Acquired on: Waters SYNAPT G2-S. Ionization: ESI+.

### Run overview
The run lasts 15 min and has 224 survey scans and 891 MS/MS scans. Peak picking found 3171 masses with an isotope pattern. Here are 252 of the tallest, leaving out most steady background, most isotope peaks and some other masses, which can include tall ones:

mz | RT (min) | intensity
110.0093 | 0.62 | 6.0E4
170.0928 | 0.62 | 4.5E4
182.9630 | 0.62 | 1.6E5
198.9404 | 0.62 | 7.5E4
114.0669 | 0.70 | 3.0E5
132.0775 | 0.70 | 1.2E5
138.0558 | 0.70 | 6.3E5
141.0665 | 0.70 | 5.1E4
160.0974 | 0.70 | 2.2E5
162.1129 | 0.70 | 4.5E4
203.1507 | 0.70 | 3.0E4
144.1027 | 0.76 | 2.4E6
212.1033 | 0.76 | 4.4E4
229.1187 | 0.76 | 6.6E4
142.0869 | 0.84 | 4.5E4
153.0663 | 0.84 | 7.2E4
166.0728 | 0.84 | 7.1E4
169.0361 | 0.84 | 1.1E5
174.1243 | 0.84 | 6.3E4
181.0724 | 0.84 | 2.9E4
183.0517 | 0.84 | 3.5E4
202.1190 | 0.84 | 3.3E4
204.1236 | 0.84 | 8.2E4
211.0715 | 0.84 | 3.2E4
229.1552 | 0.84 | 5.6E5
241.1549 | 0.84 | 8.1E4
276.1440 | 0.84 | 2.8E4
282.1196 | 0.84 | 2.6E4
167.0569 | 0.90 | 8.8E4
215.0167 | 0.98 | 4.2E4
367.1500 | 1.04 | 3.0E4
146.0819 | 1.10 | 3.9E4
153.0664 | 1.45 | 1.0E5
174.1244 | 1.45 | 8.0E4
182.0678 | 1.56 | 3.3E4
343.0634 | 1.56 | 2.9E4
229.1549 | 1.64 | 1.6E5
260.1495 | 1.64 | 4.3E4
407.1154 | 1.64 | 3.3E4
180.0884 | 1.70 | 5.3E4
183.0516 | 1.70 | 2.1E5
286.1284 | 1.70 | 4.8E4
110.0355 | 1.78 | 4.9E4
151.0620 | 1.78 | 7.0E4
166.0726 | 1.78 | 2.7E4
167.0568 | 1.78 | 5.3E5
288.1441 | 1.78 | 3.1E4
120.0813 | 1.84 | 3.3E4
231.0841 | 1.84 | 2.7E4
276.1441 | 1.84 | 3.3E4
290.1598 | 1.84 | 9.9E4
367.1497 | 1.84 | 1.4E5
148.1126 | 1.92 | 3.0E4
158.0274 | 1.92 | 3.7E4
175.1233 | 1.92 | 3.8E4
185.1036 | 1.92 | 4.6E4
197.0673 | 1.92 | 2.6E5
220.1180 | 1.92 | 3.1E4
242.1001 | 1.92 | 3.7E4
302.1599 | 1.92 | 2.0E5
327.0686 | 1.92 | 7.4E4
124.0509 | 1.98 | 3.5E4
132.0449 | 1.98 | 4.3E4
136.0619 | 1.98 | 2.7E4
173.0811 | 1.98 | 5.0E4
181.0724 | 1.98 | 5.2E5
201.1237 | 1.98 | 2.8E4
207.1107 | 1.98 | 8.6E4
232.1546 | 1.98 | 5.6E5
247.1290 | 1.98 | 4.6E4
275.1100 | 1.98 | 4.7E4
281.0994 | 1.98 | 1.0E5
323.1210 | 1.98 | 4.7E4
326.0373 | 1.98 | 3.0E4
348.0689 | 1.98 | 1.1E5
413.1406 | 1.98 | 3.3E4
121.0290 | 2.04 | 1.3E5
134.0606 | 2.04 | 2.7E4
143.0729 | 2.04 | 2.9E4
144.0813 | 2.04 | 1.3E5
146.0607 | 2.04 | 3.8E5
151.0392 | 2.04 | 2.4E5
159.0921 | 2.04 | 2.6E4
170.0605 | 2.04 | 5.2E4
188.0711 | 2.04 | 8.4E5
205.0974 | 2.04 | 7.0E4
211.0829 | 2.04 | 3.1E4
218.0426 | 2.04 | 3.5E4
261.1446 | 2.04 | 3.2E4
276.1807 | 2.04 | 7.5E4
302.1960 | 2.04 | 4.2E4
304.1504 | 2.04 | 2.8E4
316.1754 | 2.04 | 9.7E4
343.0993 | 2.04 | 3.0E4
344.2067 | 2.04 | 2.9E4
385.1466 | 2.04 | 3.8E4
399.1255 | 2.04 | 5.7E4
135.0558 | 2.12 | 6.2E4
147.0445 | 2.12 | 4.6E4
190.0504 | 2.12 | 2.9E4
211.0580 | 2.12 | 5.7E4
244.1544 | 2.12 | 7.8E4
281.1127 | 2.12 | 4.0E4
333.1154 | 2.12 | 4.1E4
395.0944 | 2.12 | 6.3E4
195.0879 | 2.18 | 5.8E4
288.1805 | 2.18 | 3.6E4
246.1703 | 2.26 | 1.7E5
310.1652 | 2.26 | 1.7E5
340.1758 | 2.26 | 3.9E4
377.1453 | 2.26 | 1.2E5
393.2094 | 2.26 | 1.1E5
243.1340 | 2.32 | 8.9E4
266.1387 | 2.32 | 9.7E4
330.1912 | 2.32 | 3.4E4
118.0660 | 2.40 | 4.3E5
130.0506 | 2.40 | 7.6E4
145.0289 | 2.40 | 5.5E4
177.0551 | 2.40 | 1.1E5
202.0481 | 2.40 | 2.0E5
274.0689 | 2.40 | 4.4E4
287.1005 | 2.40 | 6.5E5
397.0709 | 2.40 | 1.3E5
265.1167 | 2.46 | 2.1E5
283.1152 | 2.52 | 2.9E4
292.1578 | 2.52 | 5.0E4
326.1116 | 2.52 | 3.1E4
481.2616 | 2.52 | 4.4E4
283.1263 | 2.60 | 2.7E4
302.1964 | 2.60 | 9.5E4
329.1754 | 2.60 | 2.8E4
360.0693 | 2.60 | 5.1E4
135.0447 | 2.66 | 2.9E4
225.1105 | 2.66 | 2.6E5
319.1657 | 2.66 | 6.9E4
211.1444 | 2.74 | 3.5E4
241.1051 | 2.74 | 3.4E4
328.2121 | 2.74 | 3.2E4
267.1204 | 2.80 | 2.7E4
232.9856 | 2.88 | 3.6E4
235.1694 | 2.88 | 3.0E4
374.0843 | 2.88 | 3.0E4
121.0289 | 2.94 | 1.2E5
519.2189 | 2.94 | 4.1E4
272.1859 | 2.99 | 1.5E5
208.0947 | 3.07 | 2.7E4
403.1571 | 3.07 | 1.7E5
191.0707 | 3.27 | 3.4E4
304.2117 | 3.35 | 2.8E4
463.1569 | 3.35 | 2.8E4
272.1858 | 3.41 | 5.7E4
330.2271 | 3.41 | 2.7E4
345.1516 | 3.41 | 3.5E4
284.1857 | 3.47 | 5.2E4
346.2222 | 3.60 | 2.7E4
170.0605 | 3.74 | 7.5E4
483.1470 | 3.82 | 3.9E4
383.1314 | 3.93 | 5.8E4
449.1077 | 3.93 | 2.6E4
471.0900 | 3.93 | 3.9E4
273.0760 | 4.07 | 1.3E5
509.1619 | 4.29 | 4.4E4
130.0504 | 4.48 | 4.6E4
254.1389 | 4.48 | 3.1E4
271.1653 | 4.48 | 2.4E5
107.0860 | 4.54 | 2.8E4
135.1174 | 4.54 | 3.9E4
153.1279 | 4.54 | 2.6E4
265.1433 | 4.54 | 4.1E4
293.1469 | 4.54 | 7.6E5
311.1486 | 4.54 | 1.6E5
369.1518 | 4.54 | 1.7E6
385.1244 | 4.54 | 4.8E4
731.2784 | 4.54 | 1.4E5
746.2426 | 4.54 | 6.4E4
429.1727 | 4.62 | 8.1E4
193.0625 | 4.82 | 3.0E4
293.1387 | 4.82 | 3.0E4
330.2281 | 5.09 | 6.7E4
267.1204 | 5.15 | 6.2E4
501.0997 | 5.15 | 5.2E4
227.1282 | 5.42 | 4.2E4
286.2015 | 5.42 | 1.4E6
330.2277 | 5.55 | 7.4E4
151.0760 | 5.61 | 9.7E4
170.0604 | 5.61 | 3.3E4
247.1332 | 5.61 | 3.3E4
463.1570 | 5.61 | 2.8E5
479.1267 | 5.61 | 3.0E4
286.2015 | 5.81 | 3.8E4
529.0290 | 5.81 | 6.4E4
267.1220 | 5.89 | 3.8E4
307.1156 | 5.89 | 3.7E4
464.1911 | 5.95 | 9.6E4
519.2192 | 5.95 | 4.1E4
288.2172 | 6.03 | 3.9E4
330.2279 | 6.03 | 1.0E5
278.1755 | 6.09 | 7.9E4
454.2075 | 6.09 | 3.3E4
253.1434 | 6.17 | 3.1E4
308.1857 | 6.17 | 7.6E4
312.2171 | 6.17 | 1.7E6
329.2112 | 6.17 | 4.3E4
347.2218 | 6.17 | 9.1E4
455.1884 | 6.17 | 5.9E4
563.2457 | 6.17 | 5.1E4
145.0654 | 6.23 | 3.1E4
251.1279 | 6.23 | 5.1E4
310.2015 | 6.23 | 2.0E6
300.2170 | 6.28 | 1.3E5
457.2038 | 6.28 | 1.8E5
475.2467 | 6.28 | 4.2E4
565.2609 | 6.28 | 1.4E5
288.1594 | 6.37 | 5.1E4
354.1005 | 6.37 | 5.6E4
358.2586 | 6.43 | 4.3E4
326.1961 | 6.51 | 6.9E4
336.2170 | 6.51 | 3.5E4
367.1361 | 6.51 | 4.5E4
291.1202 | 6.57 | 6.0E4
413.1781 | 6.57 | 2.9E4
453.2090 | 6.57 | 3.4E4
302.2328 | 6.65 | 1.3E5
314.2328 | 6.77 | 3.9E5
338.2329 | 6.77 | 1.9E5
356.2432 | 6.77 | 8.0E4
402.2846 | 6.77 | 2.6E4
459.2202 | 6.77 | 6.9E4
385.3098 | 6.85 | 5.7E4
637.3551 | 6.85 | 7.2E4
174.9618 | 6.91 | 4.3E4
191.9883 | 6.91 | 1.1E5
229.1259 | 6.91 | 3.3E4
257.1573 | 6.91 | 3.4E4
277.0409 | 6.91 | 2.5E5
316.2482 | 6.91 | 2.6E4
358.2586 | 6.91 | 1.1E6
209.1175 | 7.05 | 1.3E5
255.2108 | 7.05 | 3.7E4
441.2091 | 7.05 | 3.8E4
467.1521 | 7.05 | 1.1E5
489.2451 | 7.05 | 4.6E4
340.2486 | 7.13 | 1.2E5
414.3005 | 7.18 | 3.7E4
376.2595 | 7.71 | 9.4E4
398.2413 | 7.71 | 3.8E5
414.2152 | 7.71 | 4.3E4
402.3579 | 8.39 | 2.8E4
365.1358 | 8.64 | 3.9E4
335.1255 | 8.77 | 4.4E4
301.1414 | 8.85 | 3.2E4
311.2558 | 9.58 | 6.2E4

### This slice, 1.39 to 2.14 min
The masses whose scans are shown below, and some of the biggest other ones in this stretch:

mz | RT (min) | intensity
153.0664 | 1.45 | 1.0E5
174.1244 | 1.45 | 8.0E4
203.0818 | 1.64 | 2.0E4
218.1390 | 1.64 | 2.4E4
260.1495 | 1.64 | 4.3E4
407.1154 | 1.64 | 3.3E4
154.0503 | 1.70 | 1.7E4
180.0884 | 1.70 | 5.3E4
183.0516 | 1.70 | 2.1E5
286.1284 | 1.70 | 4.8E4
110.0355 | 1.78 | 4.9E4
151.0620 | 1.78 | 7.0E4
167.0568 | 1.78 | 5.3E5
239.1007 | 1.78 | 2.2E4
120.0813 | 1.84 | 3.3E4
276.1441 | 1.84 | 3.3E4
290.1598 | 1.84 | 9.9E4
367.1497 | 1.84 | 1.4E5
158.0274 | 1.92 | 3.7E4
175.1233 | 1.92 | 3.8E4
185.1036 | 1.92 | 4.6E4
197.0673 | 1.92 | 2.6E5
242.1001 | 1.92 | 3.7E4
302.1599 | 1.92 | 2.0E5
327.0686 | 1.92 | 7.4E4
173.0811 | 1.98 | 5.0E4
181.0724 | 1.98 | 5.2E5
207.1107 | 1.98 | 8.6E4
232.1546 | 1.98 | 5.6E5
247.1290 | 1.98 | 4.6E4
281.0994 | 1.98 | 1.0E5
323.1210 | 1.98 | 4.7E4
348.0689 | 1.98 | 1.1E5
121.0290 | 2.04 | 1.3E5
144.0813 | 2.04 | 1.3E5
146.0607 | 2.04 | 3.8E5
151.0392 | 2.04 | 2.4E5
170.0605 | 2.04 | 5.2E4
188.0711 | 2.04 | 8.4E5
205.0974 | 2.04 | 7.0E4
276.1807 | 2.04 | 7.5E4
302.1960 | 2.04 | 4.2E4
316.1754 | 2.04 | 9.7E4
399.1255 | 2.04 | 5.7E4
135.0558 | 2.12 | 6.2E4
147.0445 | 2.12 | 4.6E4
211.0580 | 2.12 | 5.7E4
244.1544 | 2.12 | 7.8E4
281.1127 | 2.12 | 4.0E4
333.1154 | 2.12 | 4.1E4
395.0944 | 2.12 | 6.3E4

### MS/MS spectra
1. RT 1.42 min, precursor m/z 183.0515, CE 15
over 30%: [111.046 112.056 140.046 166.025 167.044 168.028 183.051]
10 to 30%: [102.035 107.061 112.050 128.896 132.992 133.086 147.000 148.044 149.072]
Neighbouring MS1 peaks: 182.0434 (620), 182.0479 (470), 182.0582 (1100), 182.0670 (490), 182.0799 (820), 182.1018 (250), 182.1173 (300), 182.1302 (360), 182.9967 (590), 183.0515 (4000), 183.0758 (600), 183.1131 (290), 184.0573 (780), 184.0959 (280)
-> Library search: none. Formula: undetermined. Neutral losses: NH3 to 166.025, HNCO to 140.046.

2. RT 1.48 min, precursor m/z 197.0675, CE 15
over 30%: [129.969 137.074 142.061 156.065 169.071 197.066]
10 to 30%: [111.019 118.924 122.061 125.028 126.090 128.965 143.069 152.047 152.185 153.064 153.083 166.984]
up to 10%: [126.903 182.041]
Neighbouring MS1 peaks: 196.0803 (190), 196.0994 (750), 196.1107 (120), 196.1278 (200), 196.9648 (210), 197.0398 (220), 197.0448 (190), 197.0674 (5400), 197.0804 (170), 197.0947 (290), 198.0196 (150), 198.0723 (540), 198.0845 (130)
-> The ion is C7H9N4O3+. A better scan would help confirm this.
Possible structures for C7H8N4O3 [M+H]+ (probability):
- 6,8-dihydroxy-3,7-dimethylpurin-2-one, Cn1c(=O)[nH]c(=O)c2c1[nH]c(=O)n2C 0.08
- 1,3-dimethyluric acid, Cn1c(=O)c2[nH]c(=O)[nH]c2n(C)c1=O 0.08
- 1,7-dimethyluric acid, Cn1c(=O)[nH]c2[nH]c(=O)n(C)c2c1=O 0.03
- none of these 0.81
Annotated peaks:
- 197.066 = C7H9N4O3+ precursor
- 169.071 = C6H9N4O2+ (CO lost)
- 152.047 = C6H6N3O2+ (CH3NO lost)
- 142.061 = C5H8N3O2+ (C2HNO lost)
- 111.019 = C4H3N2O2+ (C3H6N2O lost)

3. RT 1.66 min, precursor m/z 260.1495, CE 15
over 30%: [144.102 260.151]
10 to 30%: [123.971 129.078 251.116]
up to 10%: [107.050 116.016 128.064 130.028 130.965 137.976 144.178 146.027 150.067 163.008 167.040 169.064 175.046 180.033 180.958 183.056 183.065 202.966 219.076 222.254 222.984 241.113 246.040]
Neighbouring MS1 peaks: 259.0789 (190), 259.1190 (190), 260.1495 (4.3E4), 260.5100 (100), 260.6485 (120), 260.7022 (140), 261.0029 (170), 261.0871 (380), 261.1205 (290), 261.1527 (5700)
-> Best ion formula, uncertain: C12H22NO5+.
Annotated peaks:
- 260.151 = C12H22NO5+ precursor
- 183.065 = C9H11O4+
- 144.102 = C7H14NO2+
- 107.050 = C7H7O+

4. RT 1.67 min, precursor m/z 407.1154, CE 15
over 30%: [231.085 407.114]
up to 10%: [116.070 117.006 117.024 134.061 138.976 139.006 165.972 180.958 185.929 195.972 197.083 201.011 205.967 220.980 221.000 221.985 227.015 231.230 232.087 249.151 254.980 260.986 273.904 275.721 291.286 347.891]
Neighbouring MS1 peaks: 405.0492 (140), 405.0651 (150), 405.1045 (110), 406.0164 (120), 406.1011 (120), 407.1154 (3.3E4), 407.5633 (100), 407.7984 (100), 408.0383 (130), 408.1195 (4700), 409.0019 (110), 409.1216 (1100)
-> Best ion formula, uncertain: C14H24NaO12+. A better scan would help confirm this.
Annotated peaks:
- 407.114 = C14H24NaO12+ precursor
- 231.085 = C8H16NaO6+
- 227.015 = C7H8NaO7+

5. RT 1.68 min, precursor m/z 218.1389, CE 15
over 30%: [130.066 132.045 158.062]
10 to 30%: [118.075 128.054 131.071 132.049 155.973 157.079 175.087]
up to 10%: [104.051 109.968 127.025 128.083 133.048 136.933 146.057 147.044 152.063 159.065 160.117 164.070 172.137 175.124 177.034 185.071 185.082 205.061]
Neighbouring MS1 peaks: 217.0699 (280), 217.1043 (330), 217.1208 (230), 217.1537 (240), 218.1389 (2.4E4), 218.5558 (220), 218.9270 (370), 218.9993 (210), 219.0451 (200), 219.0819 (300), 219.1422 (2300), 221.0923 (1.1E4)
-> Best ion formula, uncertain: C10H20NO4+. This spectrum alone may not be enough to confirm it. Much of the strong signal is not assigned to this ion.

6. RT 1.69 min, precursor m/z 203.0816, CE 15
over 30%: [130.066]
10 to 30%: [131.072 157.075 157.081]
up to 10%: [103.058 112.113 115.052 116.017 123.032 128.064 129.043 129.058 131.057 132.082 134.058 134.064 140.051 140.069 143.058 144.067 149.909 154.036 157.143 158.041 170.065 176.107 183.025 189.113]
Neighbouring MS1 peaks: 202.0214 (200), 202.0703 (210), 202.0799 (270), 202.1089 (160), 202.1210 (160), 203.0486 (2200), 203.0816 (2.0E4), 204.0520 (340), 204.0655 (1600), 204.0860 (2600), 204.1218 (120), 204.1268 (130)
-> Likely formula C11H10N2O2 ([M+H]+, ion C11H11N2O2+).
Annotated peaks:
- 132.082 = C9H10N+ (C2HNO2 lost)
- 130.066 = C9H8N+ (C2H3NO2 lost)

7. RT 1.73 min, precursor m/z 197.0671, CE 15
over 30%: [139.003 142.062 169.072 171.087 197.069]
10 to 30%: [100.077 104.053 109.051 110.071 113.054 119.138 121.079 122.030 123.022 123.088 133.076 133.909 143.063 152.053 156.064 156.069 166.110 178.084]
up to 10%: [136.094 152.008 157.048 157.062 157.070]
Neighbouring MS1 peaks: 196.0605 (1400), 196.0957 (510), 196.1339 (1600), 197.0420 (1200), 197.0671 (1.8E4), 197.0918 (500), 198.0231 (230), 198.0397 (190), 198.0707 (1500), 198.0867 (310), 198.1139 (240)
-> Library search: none. Formula: undetermined. Neutral losses: CO to 169.072, C2H7N to 152.008.

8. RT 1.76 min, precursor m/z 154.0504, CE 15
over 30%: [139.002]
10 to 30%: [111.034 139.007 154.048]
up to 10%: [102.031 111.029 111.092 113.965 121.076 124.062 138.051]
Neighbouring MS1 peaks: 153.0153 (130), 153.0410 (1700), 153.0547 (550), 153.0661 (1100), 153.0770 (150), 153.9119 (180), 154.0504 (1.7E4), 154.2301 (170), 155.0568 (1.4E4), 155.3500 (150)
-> The ion is C7H8NO3+. A better scan would help confirm this. Much of the strong signal is not assigned to this ion.

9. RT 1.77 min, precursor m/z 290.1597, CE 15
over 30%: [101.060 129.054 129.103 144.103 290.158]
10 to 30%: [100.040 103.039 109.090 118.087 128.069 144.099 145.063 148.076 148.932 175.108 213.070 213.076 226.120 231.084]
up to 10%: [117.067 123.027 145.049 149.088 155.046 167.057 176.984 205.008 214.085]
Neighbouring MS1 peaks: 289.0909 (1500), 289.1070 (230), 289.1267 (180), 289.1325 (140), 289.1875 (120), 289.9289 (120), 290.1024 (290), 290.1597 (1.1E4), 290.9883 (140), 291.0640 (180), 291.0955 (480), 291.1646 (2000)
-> Best ion formula, uncertain: C13H24NO6+. A better scan would help confirm this.
Annotated peaks:
- 290.158 = C13H24NO6+ precursor
- 213.076 = C10H13O5+
- 148.076 = C9H10NO+
- 145.049 = C6H9O4+
- 144.103 = C7H14NO2+
- 129.054 = C6H9O3+
- 118.087 = C5H12NO2+
- 103.039 = C4H7O3+
- 101.060 = C5H9O2+
- 100.040 = C4H6NO2+

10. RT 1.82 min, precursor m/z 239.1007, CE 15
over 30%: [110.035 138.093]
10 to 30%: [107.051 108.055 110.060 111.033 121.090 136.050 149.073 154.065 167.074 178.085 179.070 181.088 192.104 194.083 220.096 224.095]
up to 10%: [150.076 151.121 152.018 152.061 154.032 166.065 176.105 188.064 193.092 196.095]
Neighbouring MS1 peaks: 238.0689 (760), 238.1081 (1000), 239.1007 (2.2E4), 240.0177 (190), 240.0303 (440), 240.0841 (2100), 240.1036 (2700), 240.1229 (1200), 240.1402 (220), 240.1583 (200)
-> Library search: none. Candidate ion formulas, none certain: C11H15N2O4+ 0.44. Small ions: 138.093 C8H12NO+.

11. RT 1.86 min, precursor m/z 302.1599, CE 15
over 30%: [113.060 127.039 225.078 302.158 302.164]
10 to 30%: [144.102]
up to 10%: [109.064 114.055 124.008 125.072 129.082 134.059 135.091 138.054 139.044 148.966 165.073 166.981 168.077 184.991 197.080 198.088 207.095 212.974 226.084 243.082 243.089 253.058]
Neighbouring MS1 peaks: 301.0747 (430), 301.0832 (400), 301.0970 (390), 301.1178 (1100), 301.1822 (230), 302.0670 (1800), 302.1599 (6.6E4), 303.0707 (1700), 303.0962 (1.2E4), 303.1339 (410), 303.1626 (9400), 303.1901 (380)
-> Best ion formula, uncertain: C14H24NO6+. A better scan would help confirm this.
Annotated peaks:
- 302.158 = C14H24NO6+ precursor
- 225.078 = C11H13O5+
- 197.080 = C10H13O4+
- 144.102 = C7H14NO2+
- 138.054 = C7H8NO2+
- 134.059 = C8H8NO+
- 127.039 = C6H7O3+
- 114.055 = C5H8NO2+
- 113.060 = C6H9O2+
- 109.064 = C7H9O+

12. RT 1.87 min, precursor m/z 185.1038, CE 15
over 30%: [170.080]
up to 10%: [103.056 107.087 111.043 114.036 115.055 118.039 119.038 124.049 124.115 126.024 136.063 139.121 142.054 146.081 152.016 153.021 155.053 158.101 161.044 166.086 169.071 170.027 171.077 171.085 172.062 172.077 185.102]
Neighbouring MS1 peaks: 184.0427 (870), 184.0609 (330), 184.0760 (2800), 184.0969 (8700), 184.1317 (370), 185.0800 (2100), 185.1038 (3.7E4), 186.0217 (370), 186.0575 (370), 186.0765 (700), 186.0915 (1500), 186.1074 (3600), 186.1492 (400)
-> The ion is C7H13N4O2+. A better scan would help confirm this.

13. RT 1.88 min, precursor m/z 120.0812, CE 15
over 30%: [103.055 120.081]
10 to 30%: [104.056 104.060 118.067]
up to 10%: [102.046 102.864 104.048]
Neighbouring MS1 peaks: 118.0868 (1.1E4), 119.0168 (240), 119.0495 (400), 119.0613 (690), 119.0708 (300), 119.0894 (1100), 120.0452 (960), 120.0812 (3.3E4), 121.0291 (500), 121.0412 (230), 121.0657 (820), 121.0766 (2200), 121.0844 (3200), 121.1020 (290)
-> Best ion formula, uncertain: C8H10N+. A better scan would help confirm this.
Annotated peaks:
- 120.081 = C8H10N+ precursor
- 103.055 = C8H7+ (NH3 lost)

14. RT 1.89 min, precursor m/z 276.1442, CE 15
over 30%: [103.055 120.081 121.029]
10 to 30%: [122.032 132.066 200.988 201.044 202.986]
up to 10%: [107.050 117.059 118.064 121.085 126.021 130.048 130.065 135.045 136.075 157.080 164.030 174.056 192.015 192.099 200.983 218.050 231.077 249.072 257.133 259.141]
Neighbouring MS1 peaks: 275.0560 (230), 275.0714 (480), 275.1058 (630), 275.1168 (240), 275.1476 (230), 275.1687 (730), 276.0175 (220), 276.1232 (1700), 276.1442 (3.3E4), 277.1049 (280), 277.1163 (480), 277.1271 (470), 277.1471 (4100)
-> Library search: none. Formula: undetermined. Small ions: 132.066 C5H10NO3+, 130.065 C9H8N+, 103.055 C8H7+.

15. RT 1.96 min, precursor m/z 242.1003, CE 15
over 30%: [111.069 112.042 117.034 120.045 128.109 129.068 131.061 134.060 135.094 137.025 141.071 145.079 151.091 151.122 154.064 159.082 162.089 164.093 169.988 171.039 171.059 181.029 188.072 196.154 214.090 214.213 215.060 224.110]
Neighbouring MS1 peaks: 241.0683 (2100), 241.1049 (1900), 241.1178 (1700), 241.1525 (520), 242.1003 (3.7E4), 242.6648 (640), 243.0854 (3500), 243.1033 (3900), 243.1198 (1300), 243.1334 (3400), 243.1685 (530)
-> Best ion formula, uncertain: C9H17NNaO5+. Another ion of the same compound would help confirm this. Much of the strong signal is not assigned to this ion.

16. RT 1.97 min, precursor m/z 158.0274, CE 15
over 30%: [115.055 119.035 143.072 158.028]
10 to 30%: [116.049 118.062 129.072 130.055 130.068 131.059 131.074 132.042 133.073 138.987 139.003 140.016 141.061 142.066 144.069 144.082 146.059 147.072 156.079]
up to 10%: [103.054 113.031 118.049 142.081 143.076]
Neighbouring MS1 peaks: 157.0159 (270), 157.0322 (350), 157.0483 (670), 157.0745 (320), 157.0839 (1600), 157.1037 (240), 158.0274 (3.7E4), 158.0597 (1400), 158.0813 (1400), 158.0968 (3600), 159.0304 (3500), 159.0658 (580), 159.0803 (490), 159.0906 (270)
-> The ion is C6H8NO2S+. A better scan would help confirm this. Much of the strong signal is not assigned to this ion.

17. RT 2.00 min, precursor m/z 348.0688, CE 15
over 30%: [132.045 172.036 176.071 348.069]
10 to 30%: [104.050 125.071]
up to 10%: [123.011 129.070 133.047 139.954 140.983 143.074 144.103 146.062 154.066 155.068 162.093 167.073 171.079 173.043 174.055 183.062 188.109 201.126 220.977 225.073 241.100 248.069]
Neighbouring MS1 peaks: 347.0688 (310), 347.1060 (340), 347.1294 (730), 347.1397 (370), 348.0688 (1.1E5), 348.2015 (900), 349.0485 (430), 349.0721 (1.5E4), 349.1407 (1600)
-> Likely formula C14H15NO8 ([M+Na]+, ion C14H15NNaO8+). Likely class: Organooxygen compounds. A better scan would help confirm this.
Annotated peaks:
- 348.069 = C14H15NNaO8+ precursor
- 176.071 = C10H10NO2+
- 174.055 = C10H8NO2+
- 172.036 = C8H7NNaO2+
- 171.079 = C10H12NaO+
- 162.093 = C10H12NO+
- 154.066 = C11H8N+
- 132.045 = C8H6NO+
- 129.070 = C10H9+
- 104.050 = C7H6N+

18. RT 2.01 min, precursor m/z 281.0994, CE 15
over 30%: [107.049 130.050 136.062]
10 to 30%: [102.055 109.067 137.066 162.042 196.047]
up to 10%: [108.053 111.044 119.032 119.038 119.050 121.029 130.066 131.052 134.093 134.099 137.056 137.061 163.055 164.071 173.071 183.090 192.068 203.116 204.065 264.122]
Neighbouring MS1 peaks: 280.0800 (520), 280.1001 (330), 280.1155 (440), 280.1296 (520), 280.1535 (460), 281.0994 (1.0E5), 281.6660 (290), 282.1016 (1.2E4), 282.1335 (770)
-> Likely formula C10H12N6O4 ([M+H]+, ion C10H13N6O4+). A better scan would help confirm this.
Possible structures for C10H12N6O4 [M+H]+ (probability):
- 3-hydroxy-2-(7H-purin-6-ylcarbamoylamino)butanoic acid, CC(O)C(NC(=O)Nc1ncnc2nc[nH]c12)C(=O)O 0.15
- none of these 0.85
Annotated peaks:
- 196.047 = C6H6N5O3+ (C4H7NO lost)
- 130.050 = C5H8NO3+
- 111.044 = C6H7O2+
- 102.055 = C4H8NO2+

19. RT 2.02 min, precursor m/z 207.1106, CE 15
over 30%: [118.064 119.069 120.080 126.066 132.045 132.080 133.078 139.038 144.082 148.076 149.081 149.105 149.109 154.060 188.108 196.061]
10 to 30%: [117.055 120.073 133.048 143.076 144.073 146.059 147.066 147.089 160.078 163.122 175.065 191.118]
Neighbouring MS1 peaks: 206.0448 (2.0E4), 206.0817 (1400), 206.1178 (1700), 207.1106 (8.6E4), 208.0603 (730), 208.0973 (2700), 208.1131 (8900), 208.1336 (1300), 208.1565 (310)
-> Best ion formula, uncertain: C11H15N2O2+. This spectrum alone may not be enough to confirm it. Much of the strong signal is not assigned to this ion.

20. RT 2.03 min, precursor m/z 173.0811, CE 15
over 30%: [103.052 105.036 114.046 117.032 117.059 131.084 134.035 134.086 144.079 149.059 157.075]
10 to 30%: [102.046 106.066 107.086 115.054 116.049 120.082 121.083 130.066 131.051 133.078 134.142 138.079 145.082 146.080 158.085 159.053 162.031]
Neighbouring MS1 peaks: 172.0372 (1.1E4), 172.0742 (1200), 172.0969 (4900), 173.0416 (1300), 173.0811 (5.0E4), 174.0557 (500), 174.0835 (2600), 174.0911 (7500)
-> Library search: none. Formula: undetermined. Small ions: 130.066 C9H8N+, 120.082 C8H10N+, 107.086 C8H11+, 106.066 C7H8N+.

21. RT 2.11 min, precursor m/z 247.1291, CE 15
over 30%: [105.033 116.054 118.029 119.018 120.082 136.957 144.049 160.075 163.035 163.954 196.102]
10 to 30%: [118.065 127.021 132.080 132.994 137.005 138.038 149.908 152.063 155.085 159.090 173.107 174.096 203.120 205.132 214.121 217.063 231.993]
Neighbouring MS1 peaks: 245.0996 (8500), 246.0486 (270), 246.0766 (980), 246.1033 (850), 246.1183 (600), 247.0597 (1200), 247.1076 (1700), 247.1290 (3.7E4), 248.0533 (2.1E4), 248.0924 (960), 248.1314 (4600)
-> Best ion formula, uncertain: C10H19N2O5+. A better scan would help confirm this. Much of the strong signal is not assigned to this ion.

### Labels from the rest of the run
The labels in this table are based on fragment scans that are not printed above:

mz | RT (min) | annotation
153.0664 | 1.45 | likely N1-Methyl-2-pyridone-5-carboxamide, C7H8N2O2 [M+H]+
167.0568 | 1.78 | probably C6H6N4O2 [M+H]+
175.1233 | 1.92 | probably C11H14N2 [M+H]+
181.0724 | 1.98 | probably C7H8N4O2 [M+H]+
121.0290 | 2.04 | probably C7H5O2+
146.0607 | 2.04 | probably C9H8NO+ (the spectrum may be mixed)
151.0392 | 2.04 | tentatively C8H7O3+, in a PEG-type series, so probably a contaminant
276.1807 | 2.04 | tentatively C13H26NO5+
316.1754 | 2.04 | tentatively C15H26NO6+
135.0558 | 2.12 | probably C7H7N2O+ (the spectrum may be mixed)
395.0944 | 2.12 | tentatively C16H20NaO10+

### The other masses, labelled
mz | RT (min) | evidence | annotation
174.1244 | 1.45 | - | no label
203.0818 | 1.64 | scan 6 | probably C11H10N2O2 [M+H]+
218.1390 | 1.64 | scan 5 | tentatively C10H20NO4+ (the spectrum may be mixed)
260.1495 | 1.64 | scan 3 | tentatively C12H22NO5+
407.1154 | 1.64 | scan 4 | tentatively C14H24NaO12+
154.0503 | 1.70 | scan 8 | probably C7H8NO3+ (the spectrum may be mixed)
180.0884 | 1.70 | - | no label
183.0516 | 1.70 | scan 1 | no label
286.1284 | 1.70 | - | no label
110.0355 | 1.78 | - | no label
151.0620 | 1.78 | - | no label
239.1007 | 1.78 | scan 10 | no label
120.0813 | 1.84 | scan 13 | tentatively C8H10N+
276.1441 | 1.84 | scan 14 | no label
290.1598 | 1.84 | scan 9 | tentatively C13H24NO6+
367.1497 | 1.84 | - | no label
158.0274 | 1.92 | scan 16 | probably C6H8NO2S+ (the spectrum may be mixed)
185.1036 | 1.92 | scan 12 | probably C7H13N4O2+
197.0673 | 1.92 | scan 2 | probably C7H9N4O3+
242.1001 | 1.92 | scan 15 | tentatively C9H17NNaO5+ (the spectrum may be mixed)
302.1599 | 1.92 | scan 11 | tentatively C14H24NO6+
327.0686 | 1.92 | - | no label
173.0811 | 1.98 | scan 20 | no label
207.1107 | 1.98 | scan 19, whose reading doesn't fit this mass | no label
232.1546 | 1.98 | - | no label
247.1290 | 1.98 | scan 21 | tentatively C10H19N2O5+ (the spectrum may be mixed)
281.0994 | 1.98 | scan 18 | probably C10H12N6O4 [M+H]+
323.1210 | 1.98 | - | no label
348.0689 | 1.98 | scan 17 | probably C14H15NO8 [M+Na]+
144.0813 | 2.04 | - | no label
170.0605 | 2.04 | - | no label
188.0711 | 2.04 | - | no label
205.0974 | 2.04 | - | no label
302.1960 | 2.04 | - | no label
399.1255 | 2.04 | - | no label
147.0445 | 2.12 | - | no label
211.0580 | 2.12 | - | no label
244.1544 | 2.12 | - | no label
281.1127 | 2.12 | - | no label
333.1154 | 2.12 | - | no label